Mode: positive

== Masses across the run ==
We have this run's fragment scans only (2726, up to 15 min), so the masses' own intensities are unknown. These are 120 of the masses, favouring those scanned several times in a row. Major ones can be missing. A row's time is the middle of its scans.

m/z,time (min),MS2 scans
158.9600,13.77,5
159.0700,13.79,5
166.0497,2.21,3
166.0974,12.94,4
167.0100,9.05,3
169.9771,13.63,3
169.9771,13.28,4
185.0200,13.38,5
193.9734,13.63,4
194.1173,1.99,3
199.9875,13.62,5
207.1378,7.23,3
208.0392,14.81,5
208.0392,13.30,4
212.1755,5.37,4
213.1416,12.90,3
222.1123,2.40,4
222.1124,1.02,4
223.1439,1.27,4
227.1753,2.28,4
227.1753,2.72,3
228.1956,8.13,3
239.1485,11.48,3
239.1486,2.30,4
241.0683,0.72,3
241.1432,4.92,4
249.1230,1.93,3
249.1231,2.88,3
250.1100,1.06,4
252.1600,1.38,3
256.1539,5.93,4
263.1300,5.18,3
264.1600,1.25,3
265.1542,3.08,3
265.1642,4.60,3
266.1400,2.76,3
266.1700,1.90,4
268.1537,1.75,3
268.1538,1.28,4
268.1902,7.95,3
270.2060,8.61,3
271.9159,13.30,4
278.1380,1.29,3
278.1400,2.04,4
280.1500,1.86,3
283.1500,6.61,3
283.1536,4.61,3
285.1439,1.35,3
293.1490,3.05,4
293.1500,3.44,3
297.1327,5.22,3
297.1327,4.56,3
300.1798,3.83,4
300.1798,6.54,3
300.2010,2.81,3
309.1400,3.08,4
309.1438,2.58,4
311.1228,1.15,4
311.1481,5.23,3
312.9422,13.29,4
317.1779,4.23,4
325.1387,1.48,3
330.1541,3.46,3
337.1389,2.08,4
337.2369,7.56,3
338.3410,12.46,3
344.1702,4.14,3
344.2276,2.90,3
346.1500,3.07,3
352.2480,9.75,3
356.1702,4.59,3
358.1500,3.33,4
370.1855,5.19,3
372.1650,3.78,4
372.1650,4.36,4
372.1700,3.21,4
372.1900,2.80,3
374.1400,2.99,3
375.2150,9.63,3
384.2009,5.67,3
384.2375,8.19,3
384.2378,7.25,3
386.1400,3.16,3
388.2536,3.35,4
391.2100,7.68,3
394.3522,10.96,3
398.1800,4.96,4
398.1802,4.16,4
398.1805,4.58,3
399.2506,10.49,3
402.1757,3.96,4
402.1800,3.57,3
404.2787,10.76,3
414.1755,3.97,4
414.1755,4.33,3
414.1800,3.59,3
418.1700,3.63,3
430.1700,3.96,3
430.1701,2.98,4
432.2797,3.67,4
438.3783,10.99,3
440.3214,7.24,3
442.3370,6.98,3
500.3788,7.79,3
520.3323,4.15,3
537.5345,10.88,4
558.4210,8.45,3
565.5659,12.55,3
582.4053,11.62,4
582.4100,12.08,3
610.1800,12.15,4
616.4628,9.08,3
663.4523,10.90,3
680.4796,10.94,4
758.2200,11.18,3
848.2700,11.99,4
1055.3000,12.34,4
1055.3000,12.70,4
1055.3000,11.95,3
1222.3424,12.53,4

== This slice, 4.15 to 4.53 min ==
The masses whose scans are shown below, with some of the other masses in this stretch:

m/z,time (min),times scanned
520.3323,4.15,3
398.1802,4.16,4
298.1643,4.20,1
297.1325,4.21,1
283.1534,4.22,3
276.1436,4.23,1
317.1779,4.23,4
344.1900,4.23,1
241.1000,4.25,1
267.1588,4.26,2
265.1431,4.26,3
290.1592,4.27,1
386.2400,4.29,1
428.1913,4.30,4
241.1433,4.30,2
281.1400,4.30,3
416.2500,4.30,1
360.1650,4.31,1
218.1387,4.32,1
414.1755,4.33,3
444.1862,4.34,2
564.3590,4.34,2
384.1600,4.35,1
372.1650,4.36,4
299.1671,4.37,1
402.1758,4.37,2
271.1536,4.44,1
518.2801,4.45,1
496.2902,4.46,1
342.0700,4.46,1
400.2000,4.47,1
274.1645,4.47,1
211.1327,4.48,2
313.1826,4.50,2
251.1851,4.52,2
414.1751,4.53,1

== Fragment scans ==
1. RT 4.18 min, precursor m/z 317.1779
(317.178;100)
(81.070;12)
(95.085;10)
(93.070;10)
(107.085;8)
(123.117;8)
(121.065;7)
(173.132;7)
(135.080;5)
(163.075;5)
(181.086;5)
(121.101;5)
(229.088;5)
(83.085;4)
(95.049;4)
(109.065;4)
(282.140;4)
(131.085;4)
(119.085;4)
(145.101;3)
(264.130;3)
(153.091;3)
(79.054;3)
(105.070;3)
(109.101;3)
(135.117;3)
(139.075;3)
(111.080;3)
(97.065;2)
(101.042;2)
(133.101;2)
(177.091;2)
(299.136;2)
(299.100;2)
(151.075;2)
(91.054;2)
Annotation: Precursor loses H2O + NH3 to 282.140. By mass alone: 173.132 C13H17+, 153.091 C9H13O2+, 139.075 C8H11O2+, 135.117 C10H15+, 131.085 C10H11+, 123.117 C9H15+, 119.085 C9H11+, 111.080 C7H11O+, 109.101 C8H13+, 109.065 C7H9O+, 107.085 C8H11+, 105.070 C8H9+, 97.065 C6H9O+, 95.085 C7H11+, 95.049 C6H7O+, 93.070 C7H9+, 91.054 C7H7+, 83.085 C6H11+, 81.070 C6H9+, 79.054 C6H7+. Possible markers: 91.054 (benzyl or tropylium). Tentative formulas, best first: C16H29O4S+, score 0.36. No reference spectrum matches.

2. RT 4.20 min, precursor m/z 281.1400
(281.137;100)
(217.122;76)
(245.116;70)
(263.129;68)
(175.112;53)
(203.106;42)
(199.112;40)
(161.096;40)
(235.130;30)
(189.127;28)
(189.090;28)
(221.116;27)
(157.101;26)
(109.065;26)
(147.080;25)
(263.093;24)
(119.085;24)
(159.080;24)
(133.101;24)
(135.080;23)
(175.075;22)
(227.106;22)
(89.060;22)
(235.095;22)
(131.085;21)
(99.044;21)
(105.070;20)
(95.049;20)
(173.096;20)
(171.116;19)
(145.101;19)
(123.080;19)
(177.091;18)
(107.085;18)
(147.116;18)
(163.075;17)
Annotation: Precursor loses H2O to 263.129. By mass alone: 171.116 C13H15+, 157.101 C12H13+, 147.116 C11H15+, 131.085 C10H11+, 119.085 C9H11+, 109.065 C7H9O+, 107.085 C8H11+, 105.070 C8H9+, 99.044 C5H7O2+, 95.049 C6H7O+, 89.060 C4H9O2+. Possible markers: 89.060 (polyethylene glycol unit). No formula scored well. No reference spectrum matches.

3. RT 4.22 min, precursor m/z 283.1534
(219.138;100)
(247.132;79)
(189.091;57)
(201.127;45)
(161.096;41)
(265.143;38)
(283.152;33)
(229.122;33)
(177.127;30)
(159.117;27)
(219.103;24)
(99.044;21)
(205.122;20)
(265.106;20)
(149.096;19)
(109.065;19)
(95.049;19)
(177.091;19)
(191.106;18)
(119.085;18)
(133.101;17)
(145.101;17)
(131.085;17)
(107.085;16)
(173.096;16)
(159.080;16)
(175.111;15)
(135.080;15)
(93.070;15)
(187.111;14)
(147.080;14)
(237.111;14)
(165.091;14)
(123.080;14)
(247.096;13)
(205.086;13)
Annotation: Likely formula C15H22O5 ([M+H]+, ion C15H23O5+). Confidence 1.00.
Peak formulas, by exact mass: 93.070: C7H9+; 95.049: C6H7O+; 99.044: C5H7O2+; 107.085: C8H11+; 109.065: C7H9O+; 119.085: C9H11+; 131.085: C10H11+; 147.080: C10H11O+; 149.096: C10H13O+; 161.096: C11H13O+; 165.091: C10H13O2+; 173.096: C12H13O+; 175.111: C12H15O+; 177.091: C11H13O2+; 177.127: C12H17O+; 187.111: C13H15O+; 189.091: C12H13O2+; 191.106: C12H15O2+ (loss of C3H8O3); 201.127: C14H17O+; 205.086: C12H13O3+; 205.122: C13H17O2+ (loss of C2H6O3); 219.138: C14H19O2+ (loss of CH2O2 + H2O); 229.122: C15H17O2+ (loss of 3 H2O); 237.111: C13H17O4+ (loss of C2H6O); 247.132: C15H19O3+ (loss of 2 H2O); 265.143: C15H21O4+ (loss of H2O); 283.152: C15H23O5+ precursor
Chance of each structure for C15H22O5 [M+H]+: artemisinin, CC1CCC2C(C)C(=O)OC3OC4(C)CCC1C32OO4: 0.44; CC1CCC2C(C)C(=O)OC3C4CC1C23OOC4(C)O: 0.14; CCC1C(=O)OC2OC3(C)CCC4CCCC1C42OO3: 0.11; CC1CCC2C(C)C(=O)OC23C2OOC(C)(CCC13)O2: 0.07; CC1C(=O)OC2OC3(C)CCC4(OO3)C(C)CCC1C24: 0.05; something else: 0.19

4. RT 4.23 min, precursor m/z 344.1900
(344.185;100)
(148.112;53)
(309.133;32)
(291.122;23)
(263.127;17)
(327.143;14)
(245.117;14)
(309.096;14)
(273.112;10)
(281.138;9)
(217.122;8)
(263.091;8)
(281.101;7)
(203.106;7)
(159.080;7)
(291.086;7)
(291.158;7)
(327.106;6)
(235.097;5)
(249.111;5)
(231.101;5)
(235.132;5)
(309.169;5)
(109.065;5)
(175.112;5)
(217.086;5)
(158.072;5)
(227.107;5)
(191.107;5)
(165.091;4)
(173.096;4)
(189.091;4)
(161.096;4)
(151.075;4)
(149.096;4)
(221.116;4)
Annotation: By mass alone: 151.075 C9H11O2+, 149.096 C10H13O+, 148.112 C10H14N+, 109.065 C7H9O+. No formula scored well. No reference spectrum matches.

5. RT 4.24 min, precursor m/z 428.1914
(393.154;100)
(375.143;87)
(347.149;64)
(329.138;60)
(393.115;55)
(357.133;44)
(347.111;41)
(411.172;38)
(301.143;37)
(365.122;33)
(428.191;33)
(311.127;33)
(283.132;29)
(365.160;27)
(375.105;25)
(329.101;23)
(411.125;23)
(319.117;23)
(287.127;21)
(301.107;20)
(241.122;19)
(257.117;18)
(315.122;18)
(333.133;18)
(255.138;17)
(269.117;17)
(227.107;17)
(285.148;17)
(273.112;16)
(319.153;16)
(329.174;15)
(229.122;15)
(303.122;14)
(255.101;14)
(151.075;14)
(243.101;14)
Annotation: Likely formula C20H26O9 ([M+NH4]+, ion C20H30NO9+). Confidence 0.99.
Peak formulas, by exact mass: 151.075: C9H11O2+; 227.107: C15H15O2+; 229.122: C15H17O2+; 255.138: C17H19O2+; 269.117: C17H17O3+; 283.132: C18H19O3+; 285.148: C18H21O3+; 287.127: C17H19O4+; 301.107: C17H17O5+; 301.143: C18H21O4+; 303.122: C17H19O5+; 311.127: C19H19O4+; 315.122: C18H19O5+; 319.117: C17H19O6+; 319.153: C18H23O5+; 329.101: C18H17O6+; 329.138: C19H21O5+; 333.133: C18H21O6+; 347.111: C18H19O7+; 347.149: C19H23O6+; 357.133: C20H21O6+; 365.122: C18H21O8+; 365.160: C19H25O7+ (loss of CH5NO2); 375.143: C20H23O7+ (loss of 2 H2O + NH3); 393.154: C20H25O8+ (loss of H2O + NH3); 428.191: C20H30NO9+ precursor

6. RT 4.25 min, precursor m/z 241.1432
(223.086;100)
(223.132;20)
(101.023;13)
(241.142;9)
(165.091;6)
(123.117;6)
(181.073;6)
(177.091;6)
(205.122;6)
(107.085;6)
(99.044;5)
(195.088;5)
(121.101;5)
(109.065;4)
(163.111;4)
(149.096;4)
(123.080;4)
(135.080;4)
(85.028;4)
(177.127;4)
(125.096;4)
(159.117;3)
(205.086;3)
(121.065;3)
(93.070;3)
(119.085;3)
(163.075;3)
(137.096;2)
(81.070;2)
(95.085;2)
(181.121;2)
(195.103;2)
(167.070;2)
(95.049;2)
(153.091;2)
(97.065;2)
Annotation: Likely formula C13H20O4 ([M+H]+, ion C13H21O4+).

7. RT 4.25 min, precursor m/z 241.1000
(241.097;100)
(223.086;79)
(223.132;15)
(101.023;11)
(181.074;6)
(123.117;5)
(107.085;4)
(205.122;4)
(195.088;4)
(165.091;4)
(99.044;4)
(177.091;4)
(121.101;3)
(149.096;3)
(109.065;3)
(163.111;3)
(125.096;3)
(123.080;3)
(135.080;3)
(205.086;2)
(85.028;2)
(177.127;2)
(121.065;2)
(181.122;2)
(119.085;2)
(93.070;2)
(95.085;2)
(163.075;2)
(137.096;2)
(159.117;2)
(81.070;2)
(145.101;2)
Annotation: By mass alone: 123.117 C9H15+, 107.085 C8H11+. No formula scored well. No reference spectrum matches.

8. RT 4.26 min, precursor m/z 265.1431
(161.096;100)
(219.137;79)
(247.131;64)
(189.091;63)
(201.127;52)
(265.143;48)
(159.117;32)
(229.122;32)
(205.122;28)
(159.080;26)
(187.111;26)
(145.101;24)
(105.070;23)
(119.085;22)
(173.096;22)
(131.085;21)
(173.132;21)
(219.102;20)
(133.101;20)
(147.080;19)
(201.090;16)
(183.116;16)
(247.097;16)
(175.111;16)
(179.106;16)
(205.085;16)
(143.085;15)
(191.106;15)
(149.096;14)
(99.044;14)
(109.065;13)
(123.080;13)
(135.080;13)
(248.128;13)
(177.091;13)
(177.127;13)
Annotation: Composition C15H21O4+; not identified further. Confidence 1.00.
Peak formulas, by exact mass: 99.044: C5H7O2+; 105.070: C8H9+; 109.065: C7H9O+; 119.085: C9H11+; 131.085: C10H11+; 143.085: C11H11+; 147.080: C10H11O+; 149.096: C10H13O+; 159.080: C11H11O+; 161.096: C11H13O+; 173.096: C12H13O+ (loss of C3H8O3); 173.132: C13H17+ (loss of C2H4O4); 175.111: C12H15O+ (loss of C3H6O3); 177.091: C11H13O2+ (loss of C4H8O2); 177.127: C12H17O+ (loss of C3H4O3); 179.106: C11H15O2+ (loss of C4H6O2); 183.116: C14H15+; 187.111: C13H15O+ (loss of C2H6O3); 189.091: C12H13O2+ (loss of C3H8O2); 191.106: C12H15O2+ (loss of C3H6O2); 201.127: C14H17O+ (loss of CH2O2 + H2O); 205.085: C12H13O3+ (loss of C3H8O); 205.122: C13H17O2+ (loss of C2H4O2); 219.102: C13H15O3+ (loss of C2H6O); 219.137: C14H19O2+ (loss of CH2O2); 229.122: C15H17O2+ (loss of 2 H2O); 265.143: C15H21O4+ precursor
Chance of each structure: artemisinin, CC1CCC2C(C)C(=O)OC3OC4(C)CCC1C32OO4 as [M+H-H2O]+: 0.18; C=C1C(=O)OC2OC3(C)CCC4C(C)CCC1C24O3 as [M+H]+: 0.04; something else: 0.78

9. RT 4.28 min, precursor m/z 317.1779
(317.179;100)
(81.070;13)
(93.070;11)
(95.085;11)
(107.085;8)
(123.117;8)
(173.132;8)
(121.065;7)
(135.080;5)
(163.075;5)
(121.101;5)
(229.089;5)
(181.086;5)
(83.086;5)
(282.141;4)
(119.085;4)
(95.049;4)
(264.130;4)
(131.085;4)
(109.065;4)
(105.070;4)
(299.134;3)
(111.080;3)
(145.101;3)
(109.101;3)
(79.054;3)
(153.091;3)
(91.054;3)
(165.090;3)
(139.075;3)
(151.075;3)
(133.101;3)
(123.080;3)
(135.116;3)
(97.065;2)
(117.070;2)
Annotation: Tentative formulas, best first: C16H29O4S+, score 0.53. Top candidate: [M+H]+ of C16H28O4S. Assuming C16H29O4S+: fragments: 229.089 C11H17O3S+, 181.086 C10H13O3+, 173.132 C13H17+, 165.090 C10H13O2+, 163.075 C10H11O2+, 153.091 C9H13O2+, 151.075 C9H11O2+, 139.075 C8H11O2+, 135.116 C10H15+, 131.085 C10H11+, 123.117 C9H15+, 121.065 C8H9O+, 119.085 C9H11+, 117.070 C9H9+, 111.080 C7H11O+, 109.101 C8H13+, 109.065 C7H9O+, 107.085 C8H11+, 105.070 C8H9+, 97.065 C6H9O+, 95.085 C7H11+, 95.049 C6H7O+, 93.070 C7H9+, 91.054 C7H7+, 83.086 C6H11+, 81.070 C6H9+, 79.054 C6H7+. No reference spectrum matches.

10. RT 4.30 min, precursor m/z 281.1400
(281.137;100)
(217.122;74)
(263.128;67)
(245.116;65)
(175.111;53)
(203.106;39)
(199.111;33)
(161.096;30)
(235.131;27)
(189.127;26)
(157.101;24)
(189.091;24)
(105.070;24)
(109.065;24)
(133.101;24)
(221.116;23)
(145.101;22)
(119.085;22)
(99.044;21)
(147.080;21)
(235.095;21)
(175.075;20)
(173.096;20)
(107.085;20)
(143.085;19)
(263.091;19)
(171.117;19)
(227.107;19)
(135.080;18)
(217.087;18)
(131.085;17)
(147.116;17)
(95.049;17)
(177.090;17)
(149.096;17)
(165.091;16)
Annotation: By mass alone: 171.117 C13H15+, 157.101 C12H13+, 149.096 C10H13O+, 147.116 C11H15+, 143.085 C11H11+, 131.085 C10H11+, 119.085 C9H11+, 109.065 C7H9O+, 107.085 C8H11+, 105.070 C8H9+, 99.044 C5H7O2+, 95.049 C6H7O+. No formula scored well. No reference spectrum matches.

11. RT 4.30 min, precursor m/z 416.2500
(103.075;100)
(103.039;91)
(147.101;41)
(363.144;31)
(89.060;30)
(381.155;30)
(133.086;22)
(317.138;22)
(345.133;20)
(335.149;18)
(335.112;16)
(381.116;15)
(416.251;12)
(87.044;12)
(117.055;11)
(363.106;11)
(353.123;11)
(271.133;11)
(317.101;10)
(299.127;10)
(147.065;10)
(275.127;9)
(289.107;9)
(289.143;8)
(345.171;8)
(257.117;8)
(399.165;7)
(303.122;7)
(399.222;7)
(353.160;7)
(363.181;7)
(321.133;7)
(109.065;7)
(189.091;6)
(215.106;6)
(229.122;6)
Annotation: Tentatively COC(=O)COCCOCCOCCOCCOCCOCCOCCO or a related isomer (C17H34O10, [M+NH4]+). Confidence 0.51.
Peak formulas, by exact mass: 87.044: C4H7O2+; 89.060: C4H9O2+; 103.039: C4H7O3+; 103.075: C5H11O2+; 109.065: C7H9O+; 117.055: C5H9O3+; 147.065: C6H11O4+; 147.101: C7H15O3+; 189.091: C12H13O2+; 215.106: C14H15O2+; 399.222: C17H35O10+ (loss of NH3); 416.251: C17H38NO10+ precursor
Chance of each structure for C17H34O10 [M+NH4]+: COC(=O)COCCOCCOCCOCCOCCOCCOCCO: 0.34; something else: 0.66

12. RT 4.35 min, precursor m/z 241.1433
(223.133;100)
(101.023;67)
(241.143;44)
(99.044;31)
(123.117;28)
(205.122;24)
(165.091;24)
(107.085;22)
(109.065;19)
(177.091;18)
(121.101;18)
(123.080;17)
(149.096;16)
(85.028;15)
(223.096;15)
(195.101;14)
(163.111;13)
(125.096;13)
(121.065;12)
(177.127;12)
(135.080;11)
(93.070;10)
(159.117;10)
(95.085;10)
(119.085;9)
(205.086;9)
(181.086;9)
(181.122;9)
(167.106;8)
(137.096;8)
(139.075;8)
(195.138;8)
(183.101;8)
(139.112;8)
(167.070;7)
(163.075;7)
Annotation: Likely formula C13H20O4 ([M+H]+, ion C13H21O4+). Confidence 0.94.
Peak formulas, by exact mass: 85.028: C4H5O2+; 93.070: C7H9+; 95.085: C7H11+; 99.044: C5H7O2+; 101.023: C4H5O3+; 107.085: C8H11+; 109.065: C7H9O+; 119.085: C9H11+; 121.065: C8H9O+; 123.117: C9H15+; 125.096: C8H13O+; 137.096: C9H13O+; 139.075: C8H11O2+; 139.112: C9H15O+; 149.096: C10H13O+ (loss of C3H8O3); 163.075: C10H11O2+; 163.111: C11H15O+ (loss of C2H6O3); 165.091: C10H13O2+ (loss of C3H8O2); 167.070: C9H11O3+ (loss of C4H10O); 167.106: C10H15O2+ (loss of C3H6O2); 177.091: C11H13O2+; 177.127: C12H17O+ (loss of CH2O2 + H2O); 181.086: C10H13O3+ (loss of C3H8O); 181.122: C11H17O2+ (loss of C2H4O2); 183.101: C10H15O3+ (loss of C3H6O); 195.101: C11H15O3+ (loss of C2H6O); 195.138: C12H19O2+ (loss of CH2O2); 205.122: C13H17O2+ (loss of 2 H2O); 223.133: C13H19O3+ (loss of H2O); 241.143: C13H21O4+ precursor

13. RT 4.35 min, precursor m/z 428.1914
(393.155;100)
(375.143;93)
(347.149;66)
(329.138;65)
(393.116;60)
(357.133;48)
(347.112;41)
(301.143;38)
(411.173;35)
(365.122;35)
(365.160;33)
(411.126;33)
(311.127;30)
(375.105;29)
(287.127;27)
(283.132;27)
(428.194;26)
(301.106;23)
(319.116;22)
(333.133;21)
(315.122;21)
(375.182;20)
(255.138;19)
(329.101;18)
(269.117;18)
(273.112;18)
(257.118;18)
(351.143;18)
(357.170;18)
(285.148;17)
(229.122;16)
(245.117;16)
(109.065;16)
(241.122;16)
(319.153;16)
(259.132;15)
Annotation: Likely formula C20H26O9 ([M+NH4]+, ion C20H30NO9+). Confidence 0.98.
Peak formulas, by exact mass: 109.065: C7H9O+; 229.122: C15H17O2+; 245.117: C15H17O3+; 255.138: C17H19O2+; 259.132: C16H19O3+; 269.117: C17H17O3+; 283.132: C18H19O3+; 285.148: C18H21O3+; 287.127: C17H19O4+; 301.106: C17H17O5+; 301.143: C18H21O4+; 311.127: C19H19O4+; 315.122: C18H19O5+; 319.116: C17H19O6+; 319.153: C18H23O5+; 329.101: C18H17O6+; 329.138: C19H21O5+; 333.133: C18H21O6+; 347.112: C18H19O7+; 347.149: C19H23O6+; 351.143: C18H23O7+ (loss of C2H7NO2); 357.133: C20H21O6+; 365.122: C18H21O8+; 365.160: C19H25O7+ (loss of CH5NO2); 375.143: C20H23O7+ (loss of 2 H2O + NH3); 393.155: C20H25O8+ (loss of H2O + NH3); 428.194: C20H30NO9+ precursor

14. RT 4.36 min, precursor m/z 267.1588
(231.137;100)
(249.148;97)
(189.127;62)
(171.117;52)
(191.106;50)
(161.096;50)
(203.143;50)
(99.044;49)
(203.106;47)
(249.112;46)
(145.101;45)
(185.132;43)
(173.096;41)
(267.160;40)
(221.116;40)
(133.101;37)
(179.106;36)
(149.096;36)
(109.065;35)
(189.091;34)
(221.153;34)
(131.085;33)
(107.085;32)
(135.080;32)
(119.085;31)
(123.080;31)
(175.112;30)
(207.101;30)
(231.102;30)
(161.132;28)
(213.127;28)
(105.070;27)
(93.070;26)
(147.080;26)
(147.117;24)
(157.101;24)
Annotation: Composition C15H23O4+; not identified further. Confidence 1.00.
Peak formulas, by exact mass: 93.070: C7H9+; 99.044: C5H7O2+; 105.070: C8H9+; 107.085: C8H11+; 109.065: C7H9O+; 119.085: C9H11+; 131.085: C10H11+; 147.080: C10H11O+; 147.117: C11H15+; 149.096: C10H13O+; 157.101: C12H13+; 161.096: C11H13O+; 161.132: C12H17+; 171.117: C13H15+; 173.096: C12H13O+; 175.112: C12H15O+ (loss of C3H8O3); 179.106: C11H15O2+ (loss of C4H8O2); 185.132: C14H17+; 189.091: C12H13O2+; 189.127: C13H17O+ (loss of C2H6O3); 191.106: C12H15O2+ (loss of C3H8O2); 203.106: C13H15O2+; 203.143: C14H19O+ (loss of CH2O2 + H2O); 207.101: C12H15O3+ (loss of C3H8O); 213.127: C15H17O+ (loss of 3 H2O); 221.116: C13H17O3+ (loss of C2H6O); 221.153: C14H21O2+ (loss of CH2O2); 231.137: C15H19O2+ (loss of 2 H2O); 249.148: C15H21O3+ (loss of H2O); 267.160: C15H23O4+ precursor

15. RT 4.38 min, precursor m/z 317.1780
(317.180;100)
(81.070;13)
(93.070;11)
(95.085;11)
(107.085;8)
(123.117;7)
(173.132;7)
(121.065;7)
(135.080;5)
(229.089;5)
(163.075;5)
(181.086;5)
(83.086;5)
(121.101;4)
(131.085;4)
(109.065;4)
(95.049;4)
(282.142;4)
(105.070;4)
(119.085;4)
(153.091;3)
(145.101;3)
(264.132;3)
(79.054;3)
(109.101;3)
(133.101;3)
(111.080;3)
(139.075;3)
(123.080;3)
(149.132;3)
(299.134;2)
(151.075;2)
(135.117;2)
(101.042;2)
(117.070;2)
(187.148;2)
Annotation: By mass alone: 173.132 C13H17+, 149.132 C11H17+, 139.075 C8H11O2+, 135.117 C10H15+, 131.085 C10H11+, 123.117 C9H15+, 119.085 C9H11+, 117.070 C9H9+, 111.080 C7H11O+, 109.101 C8H13+, 109.065 C7H9O+, 107.085 C8H11+, 105.070 C8H9+, 95.085 C7H11+, 95.049 C6H7O+, 93.070 C7H9+, 83.086 C6H11+, 81.070 C6H9+, 79.054 C6H7+. Tentative formulas, best first: C16H29O4S+, score 0.43. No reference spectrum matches.

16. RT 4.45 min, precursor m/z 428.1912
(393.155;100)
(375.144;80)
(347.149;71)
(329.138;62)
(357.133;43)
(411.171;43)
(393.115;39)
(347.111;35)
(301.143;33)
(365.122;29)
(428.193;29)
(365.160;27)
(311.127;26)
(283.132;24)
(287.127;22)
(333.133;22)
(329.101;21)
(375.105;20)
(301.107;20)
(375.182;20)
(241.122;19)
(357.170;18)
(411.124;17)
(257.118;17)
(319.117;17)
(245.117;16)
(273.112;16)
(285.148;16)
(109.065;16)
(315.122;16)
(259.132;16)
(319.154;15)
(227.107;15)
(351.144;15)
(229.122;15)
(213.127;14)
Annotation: Likely formula C20H26O9 ([M+NH4]+, ion C20H30NO9+). Confidence 0.99.
Peak formulas, by exact mass: 109.065: C7H9O+; 213.127: C15H17O+; 227.107: C15H15O2+; 229.122: C15H17O2+; 245.117: C15H17O3+; 259.132: C16H19O3+; 283.132: C18H19O3+; 285.148: C18H21O3+; 287.127: C17H19O4+; 301.107: C17H17O5+; 301.143: C18H21O4+; 311.127: C19H19O4+; 315.122: C18H19O5+; 319.117: C17H19O6+; 319.154: C18H23O5+; 329.101: C18H17O6+; 329.138: C19H21O5+; 333.133: C18H21O6+; 347.111: C18H19O7+; 347.149: C19H23O6+; 351.144: C18H23O7+ (loss of C2H7NO2); 357.133: C20H21O6+; 365.122: C18H21O8+; 365.160: C19H25O7+ (loss of CH5NO2); 375.144: C20H23O7+ (loss of 2 H2O + NH3); 393.155: C20H25O8+ (loss of H2O + NH3); 428.193: C20H30NO9+ precursor

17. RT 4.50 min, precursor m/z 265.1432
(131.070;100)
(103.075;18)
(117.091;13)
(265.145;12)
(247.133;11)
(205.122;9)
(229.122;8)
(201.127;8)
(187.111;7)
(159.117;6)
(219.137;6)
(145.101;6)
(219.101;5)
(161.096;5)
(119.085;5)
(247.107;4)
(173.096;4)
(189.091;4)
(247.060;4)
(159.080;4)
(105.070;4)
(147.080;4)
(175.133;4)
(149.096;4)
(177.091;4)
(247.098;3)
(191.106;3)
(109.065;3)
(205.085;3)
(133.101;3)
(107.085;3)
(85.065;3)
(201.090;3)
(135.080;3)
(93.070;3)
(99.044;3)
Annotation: Composition C15H21O4+; not identified further. Confidence 1.00.
Peak formulas, by exact mass: 103.075: C5H11O2+; 117.091: C6H13O2+; 119.085: C9H11+; 131.070: C6H11O3+; 159.080: C11H11O+; 161.096: C11H13O+; 173.096: C12H13O+ (loss of C3H8O3); 187.111: C13H15O+ (loss of C2H6O3); 189.091: C12H13O2+ (loss of C3H8O2); 201.127: C14H17O+ (loss of CH2O2 + H2O); 205.122: C13H17O2+ (loss of C2H4O2); 219.101: C13H15O3+ (loss of C2H6O); 219.137: C14H19O2+ (loss of CH2O2); 229.122: C15H17O2+ (loss of 2 H2O); 247.133: C15H19O3+ (loss of H2O); 265.145: C15H21O4+ precursor

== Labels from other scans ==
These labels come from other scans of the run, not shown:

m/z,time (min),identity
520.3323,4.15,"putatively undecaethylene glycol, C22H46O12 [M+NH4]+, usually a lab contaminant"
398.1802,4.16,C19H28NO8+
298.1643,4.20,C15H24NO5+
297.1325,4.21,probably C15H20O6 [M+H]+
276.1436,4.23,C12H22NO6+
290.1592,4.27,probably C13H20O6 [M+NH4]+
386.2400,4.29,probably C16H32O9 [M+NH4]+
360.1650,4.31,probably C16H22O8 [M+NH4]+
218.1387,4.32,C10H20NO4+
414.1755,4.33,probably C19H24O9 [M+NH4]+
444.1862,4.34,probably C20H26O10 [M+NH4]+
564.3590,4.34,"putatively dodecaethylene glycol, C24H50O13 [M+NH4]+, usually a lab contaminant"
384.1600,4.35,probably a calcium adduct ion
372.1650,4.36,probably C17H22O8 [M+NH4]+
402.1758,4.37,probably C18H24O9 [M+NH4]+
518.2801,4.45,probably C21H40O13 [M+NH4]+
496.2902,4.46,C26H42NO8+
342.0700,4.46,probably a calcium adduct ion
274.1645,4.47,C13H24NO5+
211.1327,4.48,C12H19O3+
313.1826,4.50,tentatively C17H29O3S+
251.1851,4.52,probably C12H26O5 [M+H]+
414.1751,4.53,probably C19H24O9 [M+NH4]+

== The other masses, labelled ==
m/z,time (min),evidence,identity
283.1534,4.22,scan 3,probably C15H22O5 [M+H]+
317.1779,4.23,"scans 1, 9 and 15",unknown
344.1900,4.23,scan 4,unknown
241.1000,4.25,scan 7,unknown
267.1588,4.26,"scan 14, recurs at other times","C15H23O4+ (perhaps background, or a peak's tail)"
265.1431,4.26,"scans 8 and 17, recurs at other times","C15H21O4+ (perhaps background, or a peak's tail)"
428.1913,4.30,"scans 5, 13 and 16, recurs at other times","probably C20H26O9 [M+NH4]+ (perhaps background, or a peak's tail)"
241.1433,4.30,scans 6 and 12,probably C13H20O4 [M+H]+
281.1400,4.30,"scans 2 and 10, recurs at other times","unknown (perhaps background, or a peak's tail)"
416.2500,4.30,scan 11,"tentatively COC(=O)COCCOCCOCCOCCOCCOCCOCCO or an isomer, C17H34O10 [M+NH4]+, usually a lab contaminant"
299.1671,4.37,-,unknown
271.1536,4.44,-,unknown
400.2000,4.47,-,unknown